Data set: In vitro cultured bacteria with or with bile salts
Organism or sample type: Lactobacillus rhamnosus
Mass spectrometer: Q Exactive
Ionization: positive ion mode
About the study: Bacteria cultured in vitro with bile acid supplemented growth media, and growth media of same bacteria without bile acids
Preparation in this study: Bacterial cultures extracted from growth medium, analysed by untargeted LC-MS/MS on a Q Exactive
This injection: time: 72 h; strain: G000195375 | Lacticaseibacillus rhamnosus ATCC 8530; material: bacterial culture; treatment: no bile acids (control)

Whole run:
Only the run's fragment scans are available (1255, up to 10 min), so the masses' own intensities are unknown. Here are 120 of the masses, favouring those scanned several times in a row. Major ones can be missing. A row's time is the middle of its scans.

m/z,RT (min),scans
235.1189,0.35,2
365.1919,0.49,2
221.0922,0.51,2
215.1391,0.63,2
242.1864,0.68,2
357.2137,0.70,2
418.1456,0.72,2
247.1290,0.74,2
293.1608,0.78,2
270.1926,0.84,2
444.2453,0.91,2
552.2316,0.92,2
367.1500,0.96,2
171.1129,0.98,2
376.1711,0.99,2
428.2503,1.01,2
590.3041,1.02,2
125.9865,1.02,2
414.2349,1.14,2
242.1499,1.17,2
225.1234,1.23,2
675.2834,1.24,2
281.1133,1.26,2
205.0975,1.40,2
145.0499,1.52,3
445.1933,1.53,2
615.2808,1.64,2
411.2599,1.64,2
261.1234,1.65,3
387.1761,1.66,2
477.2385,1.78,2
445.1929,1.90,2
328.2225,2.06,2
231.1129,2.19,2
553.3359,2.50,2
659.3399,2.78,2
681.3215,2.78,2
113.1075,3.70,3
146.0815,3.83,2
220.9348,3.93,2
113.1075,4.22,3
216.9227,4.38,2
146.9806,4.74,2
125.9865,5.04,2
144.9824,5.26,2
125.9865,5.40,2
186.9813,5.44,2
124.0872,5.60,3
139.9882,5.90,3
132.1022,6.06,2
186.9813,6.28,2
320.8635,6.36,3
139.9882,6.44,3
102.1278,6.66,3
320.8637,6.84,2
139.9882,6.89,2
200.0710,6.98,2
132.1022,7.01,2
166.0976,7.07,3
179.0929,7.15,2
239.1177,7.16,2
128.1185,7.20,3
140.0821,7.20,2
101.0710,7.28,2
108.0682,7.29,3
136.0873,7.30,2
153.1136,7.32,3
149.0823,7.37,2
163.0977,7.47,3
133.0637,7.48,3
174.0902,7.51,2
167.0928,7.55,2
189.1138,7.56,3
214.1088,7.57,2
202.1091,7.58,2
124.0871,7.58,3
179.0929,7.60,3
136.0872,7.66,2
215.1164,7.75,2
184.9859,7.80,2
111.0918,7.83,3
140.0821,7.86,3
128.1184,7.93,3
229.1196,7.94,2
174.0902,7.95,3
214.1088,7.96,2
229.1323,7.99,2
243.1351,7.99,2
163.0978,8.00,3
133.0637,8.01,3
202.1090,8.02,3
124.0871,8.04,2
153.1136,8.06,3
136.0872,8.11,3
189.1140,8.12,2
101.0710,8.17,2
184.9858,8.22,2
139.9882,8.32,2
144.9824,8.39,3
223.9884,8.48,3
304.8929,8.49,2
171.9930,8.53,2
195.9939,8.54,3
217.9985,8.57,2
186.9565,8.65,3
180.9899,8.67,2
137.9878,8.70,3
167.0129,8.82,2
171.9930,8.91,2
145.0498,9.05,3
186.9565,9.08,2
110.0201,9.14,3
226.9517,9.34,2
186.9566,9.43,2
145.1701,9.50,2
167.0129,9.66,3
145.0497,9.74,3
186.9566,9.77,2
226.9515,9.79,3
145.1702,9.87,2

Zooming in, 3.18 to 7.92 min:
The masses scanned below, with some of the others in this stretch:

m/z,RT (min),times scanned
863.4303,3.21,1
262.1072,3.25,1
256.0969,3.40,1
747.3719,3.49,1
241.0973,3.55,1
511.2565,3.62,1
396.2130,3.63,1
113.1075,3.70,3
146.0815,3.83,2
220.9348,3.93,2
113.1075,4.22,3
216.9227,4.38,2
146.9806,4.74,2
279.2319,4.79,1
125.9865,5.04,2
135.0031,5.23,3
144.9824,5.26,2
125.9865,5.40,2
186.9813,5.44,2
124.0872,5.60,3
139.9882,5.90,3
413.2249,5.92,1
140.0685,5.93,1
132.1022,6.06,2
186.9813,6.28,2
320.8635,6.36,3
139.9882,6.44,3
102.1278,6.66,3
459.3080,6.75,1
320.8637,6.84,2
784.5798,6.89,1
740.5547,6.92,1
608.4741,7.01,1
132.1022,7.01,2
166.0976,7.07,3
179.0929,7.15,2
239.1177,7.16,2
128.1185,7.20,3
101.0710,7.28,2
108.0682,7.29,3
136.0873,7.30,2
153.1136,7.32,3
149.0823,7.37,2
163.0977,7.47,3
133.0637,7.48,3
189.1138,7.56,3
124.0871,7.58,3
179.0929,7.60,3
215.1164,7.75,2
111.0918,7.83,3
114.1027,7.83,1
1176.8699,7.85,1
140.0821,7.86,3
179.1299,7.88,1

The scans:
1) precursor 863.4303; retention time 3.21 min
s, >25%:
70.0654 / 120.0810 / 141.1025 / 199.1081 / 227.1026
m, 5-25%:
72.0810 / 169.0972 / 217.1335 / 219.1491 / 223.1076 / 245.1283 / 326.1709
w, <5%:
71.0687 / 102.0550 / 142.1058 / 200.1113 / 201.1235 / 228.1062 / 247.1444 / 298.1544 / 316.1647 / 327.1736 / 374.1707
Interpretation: Composition C43H59N8O11+; not identified further. Estimated probability 0.95.
Fragment ions:
70.0654 C4H8N+
72.0810 C4H10N+
120.0810 C8H10N+
141.1025 C7H13N2O+
169.0972 C8H13N2O2+
199.1081 C9H15N2O3+
217.1335 C13H17N2O+
219.1491 C13H19N2O+
223.1076 C11H15N2O3+
227.1026 C10H15N2O4+
245.1283 C14H17N2O2+
326.1709 C15H24N3O5+

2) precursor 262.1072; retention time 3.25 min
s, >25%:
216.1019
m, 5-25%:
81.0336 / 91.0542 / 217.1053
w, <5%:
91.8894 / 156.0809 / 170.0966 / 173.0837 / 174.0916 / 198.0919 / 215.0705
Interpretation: Likely formula C14H15NO4 ([M+H]+, ion C14H16NO4+). Estimated probability 0.97.
Fragment ions:
81.0336 C5H5O+
91.0542 C7H7+
156.0809 C11H10N+
216.1019 C13H14NO2+ (CH2O2 lost)

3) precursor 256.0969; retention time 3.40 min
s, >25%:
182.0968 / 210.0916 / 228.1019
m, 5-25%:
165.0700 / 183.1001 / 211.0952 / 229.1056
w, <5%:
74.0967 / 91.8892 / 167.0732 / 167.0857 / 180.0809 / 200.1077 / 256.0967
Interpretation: Composition C15H14NO3+; not identified further. Estimated probability 0.99.
Fragment ions:
165.0700 C13H9+ (C2H5NO3 lost)
182.0968 C13H12N+ (C2H2O3 lost)
210.0916 C14H12NO+ (CH2O2 lost)
228.1019 C14H14NO2+ (CO lost)
256.0967 C15H14NO3+ (precursor)

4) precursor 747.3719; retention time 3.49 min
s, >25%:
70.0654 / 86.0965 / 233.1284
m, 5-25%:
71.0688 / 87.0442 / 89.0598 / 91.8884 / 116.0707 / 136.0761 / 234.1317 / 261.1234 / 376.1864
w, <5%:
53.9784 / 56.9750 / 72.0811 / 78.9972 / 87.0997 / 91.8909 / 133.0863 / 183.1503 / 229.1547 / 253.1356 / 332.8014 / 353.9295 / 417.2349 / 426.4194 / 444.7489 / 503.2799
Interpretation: Likely formula C39H50N6O9 ([M+H]+, ion C39H51N6O9+). Estimated probability 0.94.
Fragment ions:
70.0654 C4H8N+
86.0965 C5H12N+
87.0442 C4H7O2+
116.0707 C5H10NO2+
136.0761 C8H10NO+
233.1284 C13H17N2O2+
261.1234 C14H17N2O3+
376.1864 C19H26N3O5+
Candidates for C39H50N6O9 [M+H]+, with the chance of each:
CC(C)CC(NC(=O)C(Cc1ccccc1)NC(=O)C1CCC(=O)N1)C(=O)N1CCCC1C(=O)NC(Cc1ccc(O)cc1)C(=O)N1CCCC1C(=O)O (in silico) 0.10
not listed 0.90

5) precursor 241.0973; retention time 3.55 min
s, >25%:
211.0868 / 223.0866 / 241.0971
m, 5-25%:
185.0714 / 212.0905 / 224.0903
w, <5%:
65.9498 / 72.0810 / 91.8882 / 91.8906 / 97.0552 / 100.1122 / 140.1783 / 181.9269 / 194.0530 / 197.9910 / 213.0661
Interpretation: Likely formula C14H12N2O2 ([M+H]+, ion C14H13N2O2+). Estimated probability 0.97.
Fragment ions:
185.0714 C11H9N2O+ (C3H4O lost)
211.0868 C13H11N2O+ (CH2O lost)
213.0661 C12H9N2O2+ (C2H4 lost)
223.0866 C14H11N2O+ (H2O lost)
241.0971 C14H13N2O2+ (precursor)
Candidates for C14H12N2O2 [M+H]+, with the chance of each:
3-hydroxy-1-(9H-pyrido[3,4-b]indol-1-yl)propan-1-one, O=C(CCO)c1nccc2c1[nH]c1ccccc12 (in silico) 0.21
not listed 0.79

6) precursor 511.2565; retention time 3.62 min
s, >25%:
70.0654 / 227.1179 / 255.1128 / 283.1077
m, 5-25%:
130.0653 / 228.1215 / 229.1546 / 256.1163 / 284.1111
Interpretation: Likely formula C27H34N4O6 ([M+H]+, ion C27H35N4O6+). Estimated probability 0.97.
Fragment ions:
70.0654 C4H8N+
130.0653 C9H8N+
227.1179 C14H15N2O+
229.1546 C11H21N2O3+
255.1128 C15H15N2O2+
283.1077 C16H15N2O3+

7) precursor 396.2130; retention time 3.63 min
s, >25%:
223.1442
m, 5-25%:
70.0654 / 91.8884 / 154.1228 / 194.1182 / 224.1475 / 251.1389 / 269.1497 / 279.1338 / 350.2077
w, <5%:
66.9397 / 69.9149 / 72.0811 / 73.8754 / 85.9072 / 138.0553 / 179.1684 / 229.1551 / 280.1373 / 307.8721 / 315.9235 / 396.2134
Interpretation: Likely formula C19H29N3O6 ([M+H]+, ion C19H30N3O6+). Estimated probability 0.93. Likely class: Carboxylic acids and derivatives.
Fragment ions:
70.0654 C4H8N+
72.0811 C4H10N+
154.1228 C9H16NO+
194.1182 C11H16NO2+
223.1442 C12H19N2O2+
251.1389 C13H19N2O3+
269.1497 C13H21N2O4+
279.1338 C14H19N2O4+
350.2077 C18H28N3O4+ (CH2O2 lost)
396.2134 C19H30N3O6+ (precursor)

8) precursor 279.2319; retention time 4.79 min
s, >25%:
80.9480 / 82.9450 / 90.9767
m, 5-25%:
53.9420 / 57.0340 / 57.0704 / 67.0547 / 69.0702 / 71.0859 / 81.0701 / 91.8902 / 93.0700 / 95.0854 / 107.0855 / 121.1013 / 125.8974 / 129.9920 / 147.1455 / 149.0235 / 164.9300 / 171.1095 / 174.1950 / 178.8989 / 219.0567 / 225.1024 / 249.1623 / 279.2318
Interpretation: Composition C18H31O2+; not identified further. Some main peaks are unassigned, so the spectrum may be mixed.

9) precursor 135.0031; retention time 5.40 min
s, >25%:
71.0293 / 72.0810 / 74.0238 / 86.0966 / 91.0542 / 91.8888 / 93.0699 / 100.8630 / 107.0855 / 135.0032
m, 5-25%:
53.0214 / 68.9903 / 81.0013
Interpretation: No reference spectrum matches. No confident formula.

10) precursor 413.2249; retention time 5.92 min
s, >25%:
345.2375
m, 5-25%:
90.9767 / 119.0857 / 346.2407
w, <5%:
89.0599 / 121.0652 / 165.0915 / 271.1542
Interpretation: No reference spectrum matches. Candidate ion formulas, none certain: C24H33N2O2S+ 0.23. By mass alone: 119.0857 C9H11+.

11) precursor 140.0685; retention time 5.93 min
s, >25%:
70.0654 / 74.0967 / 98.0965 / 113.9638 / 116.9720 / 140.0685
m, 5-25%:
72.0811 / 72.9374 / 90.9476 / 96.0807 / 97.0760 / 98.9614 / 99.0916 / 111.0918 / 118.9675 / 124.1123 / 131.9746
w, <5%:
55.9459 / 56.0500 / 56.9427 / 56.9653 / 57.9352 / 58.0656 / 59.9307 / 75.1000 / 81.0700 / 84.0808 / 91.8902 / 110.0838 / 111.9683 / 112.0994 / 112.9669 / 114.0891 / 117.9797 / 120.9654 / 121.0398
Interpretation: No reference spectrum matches. No confident formula. By mass alone: 72.0811 C4H10N+, 70.0654 C4H8N+. Commonly read as 70.0654 (proline immonium), though other structures fit.

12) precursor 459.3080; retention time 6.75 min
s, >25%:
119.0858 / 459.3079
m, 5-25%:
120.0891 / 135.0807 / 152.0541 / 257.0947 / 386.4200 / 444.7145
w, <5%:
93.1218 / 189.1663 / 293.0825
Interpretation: Likely formula C26H44O5 ([M+Na]+, ion C26H44NaO5+). This ion alone may not settle the call. Estimated probability 0.87.
Fragment ions:
119.0858 C9H11+
135.0807 C9H11O+
459.3079 C26H44NaO5+ (precursor)

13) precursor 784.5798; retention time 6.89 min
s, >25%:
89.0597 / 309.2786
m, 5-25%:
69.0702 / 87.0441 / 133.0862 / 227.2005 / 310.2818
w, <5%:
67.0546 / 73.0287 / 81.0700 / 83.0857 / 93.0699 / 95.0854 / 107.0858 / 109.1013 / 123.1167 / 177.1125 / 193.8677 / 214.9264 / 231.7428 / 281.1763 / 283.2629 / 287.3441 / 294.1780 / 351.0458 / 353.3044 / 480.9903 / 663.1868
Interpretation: Likely formula C40H78O13 ([M+NH4]+, ion C40H82NO13+). Estimated probability 0.96.
Fragment ions:
69.0702 C5H9+
81.0700 C6H9+
87.0441 C4H7O2+
89.0597 C4H9O2+
133.0862 C6H13O3+
177.1125 C8H17O4+
227.2005 C14H27O2+
309.2786 C20H37O2+
Candidates for C40H78O13 [M+NH4]+, with the chance of each:
CCCCCCCCC=CCCCCCCCC(=O)OCCOCCOCCOCCOCCOCCOCCOCCOCCOCCOCCO (in silico) 0.20
not listed 0.80

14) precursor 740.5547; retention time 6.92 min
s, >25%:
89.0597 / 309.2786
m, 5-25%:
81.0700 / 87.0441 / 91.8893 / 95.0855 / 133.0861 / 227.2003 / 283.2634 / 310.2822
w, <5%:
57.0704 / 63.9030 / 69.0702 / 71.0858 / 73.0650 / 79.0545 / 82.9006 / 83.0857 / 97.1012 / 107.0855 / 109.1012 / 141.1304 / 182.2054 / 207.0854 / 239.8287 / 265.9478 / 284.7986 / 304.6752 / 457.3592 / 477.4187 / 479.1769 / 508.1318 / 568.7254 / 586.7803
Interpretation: Likely formula C38H74O12 ([M+NH4]+, ion C38H78NO12+). Estimated probability 0.96.
Fragment ions:
81.0700 C6H9+
83.0857 C6H11+
87.0441 C4H7O2+
89.0597 C4H9O2+
95.0855 C7H11+
109.1012 C8H13+
133.0861 C6H13O3+
227.2003 C14H27O2+
283.2634 C18H35O2+
309.2786 C20H37O2+
Candidates for C38H74O12 [M+NH4]+, with the chance of each:
CCCCCCCCC=CCCCCCCCC(=O)OCCOCCOCCOCCOCCOCCOCCOCCOCCOCCO (in silico) 0.22
not listed 0.78

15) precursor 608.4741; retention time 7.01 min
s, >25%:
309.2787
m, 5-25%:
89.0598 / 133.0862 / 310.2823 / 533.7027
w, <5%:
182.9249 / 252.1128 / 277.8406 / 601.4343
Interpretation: Likely formula C32H62O9 ([M+NH4]+, ion C32H66NO9+). Estimated probability 0.98. Likely class: Fatty Acyls.
Fragment ions:
309.2787 C20H37O2+
Candidates for C32H62O9 [M+NH4]+, with the chance of each:
CCCCCCCCC=CCCCCCCCC(=O)OCCOCCOCCOCCOCCOCCOCCO (in silico) 0.21
not listed 0.79

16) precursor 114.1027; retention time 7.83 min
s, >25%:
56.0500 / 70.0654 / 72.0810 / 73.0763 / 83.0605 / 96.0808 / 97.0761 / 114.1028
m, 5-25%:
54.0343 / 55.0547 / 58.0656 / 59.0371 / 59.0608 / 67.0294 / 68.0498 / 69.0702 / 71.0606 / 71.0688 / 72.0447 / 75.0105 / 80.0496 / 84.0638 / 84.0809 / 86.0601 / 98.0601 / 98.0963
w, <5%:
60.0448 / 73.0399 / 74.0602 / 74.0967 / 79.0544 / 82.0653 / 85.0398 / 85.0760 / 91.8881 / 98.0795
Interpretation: Composition C5H12N3+; not identified further. Estimated probability 1.00.
Fragment ions:
54.0343 C3H4N+ (C2H8N2 lost)
55.0547 C4H7+ (CH5N3 lost)
56.0500 C3H6N+ (C2H6N2 lost)
58.0656 C3H8N+ (C2H4N2 lost)
59.0608 C2H7N2+ (C3H5N lost)
68.0498 C4H6N+ (CH6N2 lost)
70.0654 C4H8N+ (CH4N2 lost)
71.0606 C3H7N2+ (C2H5N lost)
72.0810 C4H10N+ (CH2N2 lost)
73.0763 C3H9N2+ (C2H3N lost)
74.0967 C4H12N+ (CN2 lost)
83.0605 C4H7N2+ (CH5N lost)
97.0761 C5H9N2+ (NH3 lost)
114.1028 C5H12N3+ (precursor)

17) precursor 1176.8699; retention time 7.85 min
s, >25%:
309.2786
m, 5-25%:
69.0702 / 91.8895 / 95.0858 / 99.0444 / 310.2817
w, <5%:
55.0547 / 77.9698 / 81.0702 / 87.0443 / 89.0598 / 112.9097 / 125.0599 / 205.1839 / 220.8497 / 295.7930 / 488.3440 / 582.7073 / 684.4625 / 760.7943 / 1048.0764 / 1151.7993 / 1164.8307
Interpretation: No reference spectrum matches. No confident formula. By mass alone: 99.0444 C5H7O2+, 95.0858 C7H11+, 69.0702 C5H9+.

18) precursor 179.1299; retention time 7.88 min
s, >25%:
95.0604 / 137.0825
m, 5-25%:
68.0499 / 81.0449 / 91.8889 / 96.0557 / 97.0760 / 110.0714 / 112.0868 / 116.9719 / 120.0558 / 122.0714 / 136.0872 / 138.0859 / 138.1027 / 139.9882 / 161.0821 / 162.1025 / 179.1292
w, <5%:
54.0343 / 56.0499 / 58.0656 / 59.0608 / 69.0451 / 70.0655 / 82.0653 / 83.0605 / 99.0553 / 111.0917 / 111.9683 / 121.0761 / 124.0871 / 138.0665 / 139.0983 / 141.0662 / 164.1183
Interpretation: Likely formula C9H14N4 ([M+H]+, ion C9H15N4+). Estimated probability 0.71.
Fragment ions:
56.0499 C3H6N+
58.0656 C3H8N+
68.0499 C4H6N+
81.0449 C4H5N2+ (C5H10N2 lost)
95.0604 C5H7N2+ (C4H8N2 lost)
96.0557 C4H6N3+ (C5H9N lost)
97.0760 C5H9N2+ (C4H6N2 lost)
110.0714 C5H8N3+ (C4H7N lost)
112.0868 C5H10N3+ (C4H5N lost)
120.0558 C6H6N3+ (C3H9N lost)
122.0714 C6H8N3+ (C3H7N lost)
136.0872 C7H10N3+ (C2H5N lost)
137.0825 C6H9N4+ (C3H6 lost)
138.1027 C7H12N3+ (C2H3N lost)
162.1025 C9H12N3+ (NH3 lost)
179.1292 C9H15N4+ (precursor)

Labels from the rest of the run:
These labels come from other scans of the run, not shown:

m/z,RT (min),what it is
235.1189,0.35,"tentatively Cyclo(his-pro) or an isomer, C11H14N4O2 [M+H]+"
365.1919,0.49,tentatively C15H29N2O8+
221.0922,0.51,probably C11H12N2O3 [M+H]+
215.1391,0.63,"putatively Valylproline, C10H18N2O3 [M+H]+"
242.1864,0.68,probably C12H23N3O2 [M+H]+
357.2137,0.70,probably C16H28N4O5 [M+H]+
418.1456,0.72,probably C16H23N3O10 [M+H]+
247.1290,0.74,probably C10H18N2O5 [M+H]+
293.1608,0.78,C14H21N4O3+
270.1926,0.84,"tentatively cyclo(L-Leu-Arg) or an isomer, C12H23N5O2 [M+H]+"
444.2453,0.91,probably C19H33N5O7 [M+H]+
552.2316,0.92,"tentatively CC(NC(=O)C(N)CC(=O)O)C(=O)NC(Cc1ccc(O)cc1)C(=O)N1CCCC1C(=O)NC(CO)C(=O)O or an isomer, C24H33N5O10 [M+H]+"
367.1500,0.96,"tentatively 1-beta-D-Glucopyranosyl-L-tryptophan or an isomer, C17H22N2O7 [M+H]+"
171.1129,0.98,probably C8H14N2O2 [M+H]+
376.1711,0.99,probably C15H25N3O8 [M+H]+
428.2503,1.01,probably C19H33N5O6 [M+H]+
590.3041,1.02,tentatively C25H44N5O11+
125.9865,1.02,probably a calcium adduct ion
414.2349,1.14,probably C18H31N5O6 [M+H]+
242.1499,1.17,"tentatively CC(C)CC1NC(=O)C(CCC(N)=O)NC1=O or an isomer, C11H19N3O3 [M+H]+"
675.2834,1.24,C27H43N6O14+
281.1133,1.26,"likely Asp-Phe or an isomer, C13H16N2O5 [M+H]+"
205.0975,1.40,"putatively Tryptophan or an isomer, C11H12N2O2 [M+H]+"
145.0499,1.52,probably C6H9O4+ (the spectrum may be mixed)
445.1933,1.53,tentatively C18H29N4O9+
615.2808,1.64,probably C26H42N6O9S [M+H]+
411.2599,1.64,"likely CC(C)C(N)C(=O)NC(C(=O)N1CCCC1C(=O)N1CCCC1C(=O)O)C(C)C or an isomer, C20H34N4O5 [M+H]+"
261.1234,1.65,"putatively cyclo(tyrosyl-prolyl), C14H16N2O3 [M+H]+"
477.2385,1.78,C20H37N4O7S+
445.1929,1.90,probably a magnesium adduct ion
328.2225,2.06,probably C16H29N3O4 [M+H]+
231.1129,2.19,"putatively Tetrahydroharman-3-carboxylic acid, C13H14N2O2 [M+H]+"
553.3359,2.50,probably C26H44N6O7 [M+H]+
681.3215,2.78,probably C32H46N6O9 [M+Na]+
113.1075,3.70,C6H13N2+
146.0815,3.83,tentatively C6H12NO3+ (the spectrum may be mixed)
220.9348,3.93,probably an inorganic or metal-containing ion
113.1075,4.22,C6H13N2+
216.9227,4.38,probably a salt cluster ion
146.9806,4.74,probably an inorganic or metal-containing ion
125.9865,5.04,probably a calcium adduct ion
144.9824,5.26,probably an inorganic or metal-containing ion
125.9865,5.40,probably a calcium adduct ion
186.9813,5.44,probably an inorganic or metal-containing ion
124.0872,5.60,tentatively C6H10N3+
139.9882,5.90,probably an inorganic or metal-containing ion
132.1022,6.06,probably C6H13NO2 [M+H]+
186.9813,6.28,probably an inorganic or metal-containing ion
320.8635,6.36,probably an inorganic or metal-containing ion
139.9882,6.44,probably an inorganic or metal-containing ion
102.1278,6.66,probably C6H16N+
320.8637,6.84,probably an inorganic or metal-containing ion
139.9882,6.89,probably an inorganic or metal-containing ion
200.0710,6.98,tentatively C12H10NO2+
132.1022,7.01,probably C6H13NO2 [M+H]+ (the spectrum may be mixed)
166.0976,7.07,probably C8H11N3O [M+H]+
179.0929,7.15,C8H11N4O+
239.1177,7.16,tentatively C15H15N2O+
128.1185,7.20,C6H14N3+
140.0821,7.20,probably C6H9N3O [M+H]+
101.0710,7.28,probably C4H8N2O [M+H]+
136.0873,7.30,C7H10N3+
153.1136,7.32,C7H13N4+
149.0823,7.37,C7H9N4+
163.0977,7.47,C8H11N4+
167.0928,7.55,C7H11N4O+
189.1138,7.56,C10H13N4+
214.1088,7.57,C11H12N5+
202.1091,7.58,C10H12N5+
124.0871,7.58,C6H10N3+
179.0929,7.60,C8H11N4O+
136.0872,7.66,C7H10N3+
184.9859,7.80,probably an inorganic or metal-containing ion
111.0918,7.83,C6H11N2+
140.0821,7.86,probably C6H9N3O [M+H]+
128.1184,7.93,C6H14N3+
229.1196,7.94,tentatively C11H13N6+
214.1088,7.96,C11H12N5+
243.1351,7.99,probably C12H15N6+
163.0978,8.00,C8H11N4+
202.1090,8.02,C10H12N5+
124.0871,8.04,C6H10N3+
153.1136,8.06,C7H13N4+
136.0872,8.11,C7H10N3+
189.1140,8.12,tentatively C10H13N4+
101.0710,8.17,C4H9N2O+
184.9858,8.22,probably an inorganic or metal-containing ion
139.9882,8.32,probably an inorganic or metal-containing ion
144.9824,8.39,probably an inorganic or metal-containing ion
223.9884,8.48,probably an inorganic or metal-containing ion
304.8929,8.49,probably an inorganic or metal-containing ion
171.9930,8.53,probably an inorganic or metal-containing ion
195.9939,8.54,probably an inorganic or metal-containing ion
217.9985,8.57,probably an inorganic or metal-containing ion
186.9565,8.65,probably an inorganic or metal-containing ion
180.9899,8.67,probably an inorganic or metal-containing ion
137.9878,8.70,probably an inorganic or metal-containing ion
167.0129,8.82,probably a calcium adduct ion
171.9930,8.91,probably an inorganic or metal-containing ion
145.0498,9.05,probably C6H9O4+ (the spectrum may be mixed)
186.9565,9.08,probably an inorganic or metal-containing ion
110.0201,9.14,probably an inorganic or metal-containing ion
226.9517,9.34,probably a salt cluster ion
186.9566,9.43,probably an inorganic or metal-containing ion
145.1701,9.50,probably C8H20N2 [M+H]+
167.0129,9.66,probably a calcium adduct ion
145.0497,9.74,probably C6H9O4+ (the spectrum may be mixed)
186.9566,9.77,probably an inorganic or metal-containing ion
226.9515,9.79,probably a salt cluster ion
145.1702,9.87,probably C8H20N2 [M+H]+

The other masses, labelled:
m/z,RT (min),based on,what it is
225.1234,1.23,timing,probably [M+H-NH3]+ of the molecule that gives 242.1499 (tentatively CC(C)CC1NC(=O)C(CCC(N)=O)NC1=O or an isomer)
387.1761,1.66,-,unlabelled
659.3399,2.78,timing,probably [M+H]+ of the molecule that gives 681.3215 (C32H46N6O9)
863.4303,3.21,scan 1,C43H59N8O11+
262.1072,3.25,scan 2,probably C14H15NO4 [M+H]+
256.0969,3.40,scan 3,C15H14NO3+
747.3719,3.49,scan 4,probably C39H50N6O9 [M+H]+
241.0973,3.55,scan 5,probably C14H12N2O2 [M+H]+
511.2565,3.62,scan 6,probably C27H34N4O6 [M+H]+
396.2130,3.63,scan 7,probably C19H29N3O6 [M+H]+
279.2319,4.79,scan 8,probably C18H31O2+ (the spectrum may be mixed)
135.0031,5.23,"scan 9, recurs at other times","unlabelled (perhaps background, or a peak's tail)"
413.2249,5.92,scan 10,unlabelled
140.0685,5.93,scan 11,unlabelled
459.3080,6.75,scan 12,probably C26H44O5 [M+Na]+
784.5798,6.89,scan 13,probably C40H78O13 [M+NH4]+
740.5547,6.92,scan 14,probably C38H74O12 [M+NH4]+
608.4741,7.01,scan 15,probably C32H62O9 [M+NH4]+
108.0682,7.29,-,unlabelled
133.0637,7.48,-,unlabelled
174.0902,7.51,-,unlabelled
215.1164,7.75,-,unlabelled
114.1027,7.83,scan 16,C5H12N3+
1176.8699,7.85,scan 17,unlabelled
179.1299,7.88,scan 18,probably C9H14N4 [M+H]+
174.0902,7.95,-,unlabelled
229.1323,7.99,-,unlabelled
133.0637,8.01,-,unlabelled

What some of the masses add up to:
- At 1.17 min, 2 masses probably come from one molecule, tentatively CC(C)CC1NC(=O)C(CCC(N)=O)NC1=O or an isomer (C11H19N3O3): 242.1499 [M+H]+ and 225.1234 [M+H-NH3]+.
- At 2.78 min, 2 masses probably come from one molecule, C32H46N6O9: 681.3215 [M+Na]+ and 659.3399 [M+H]+.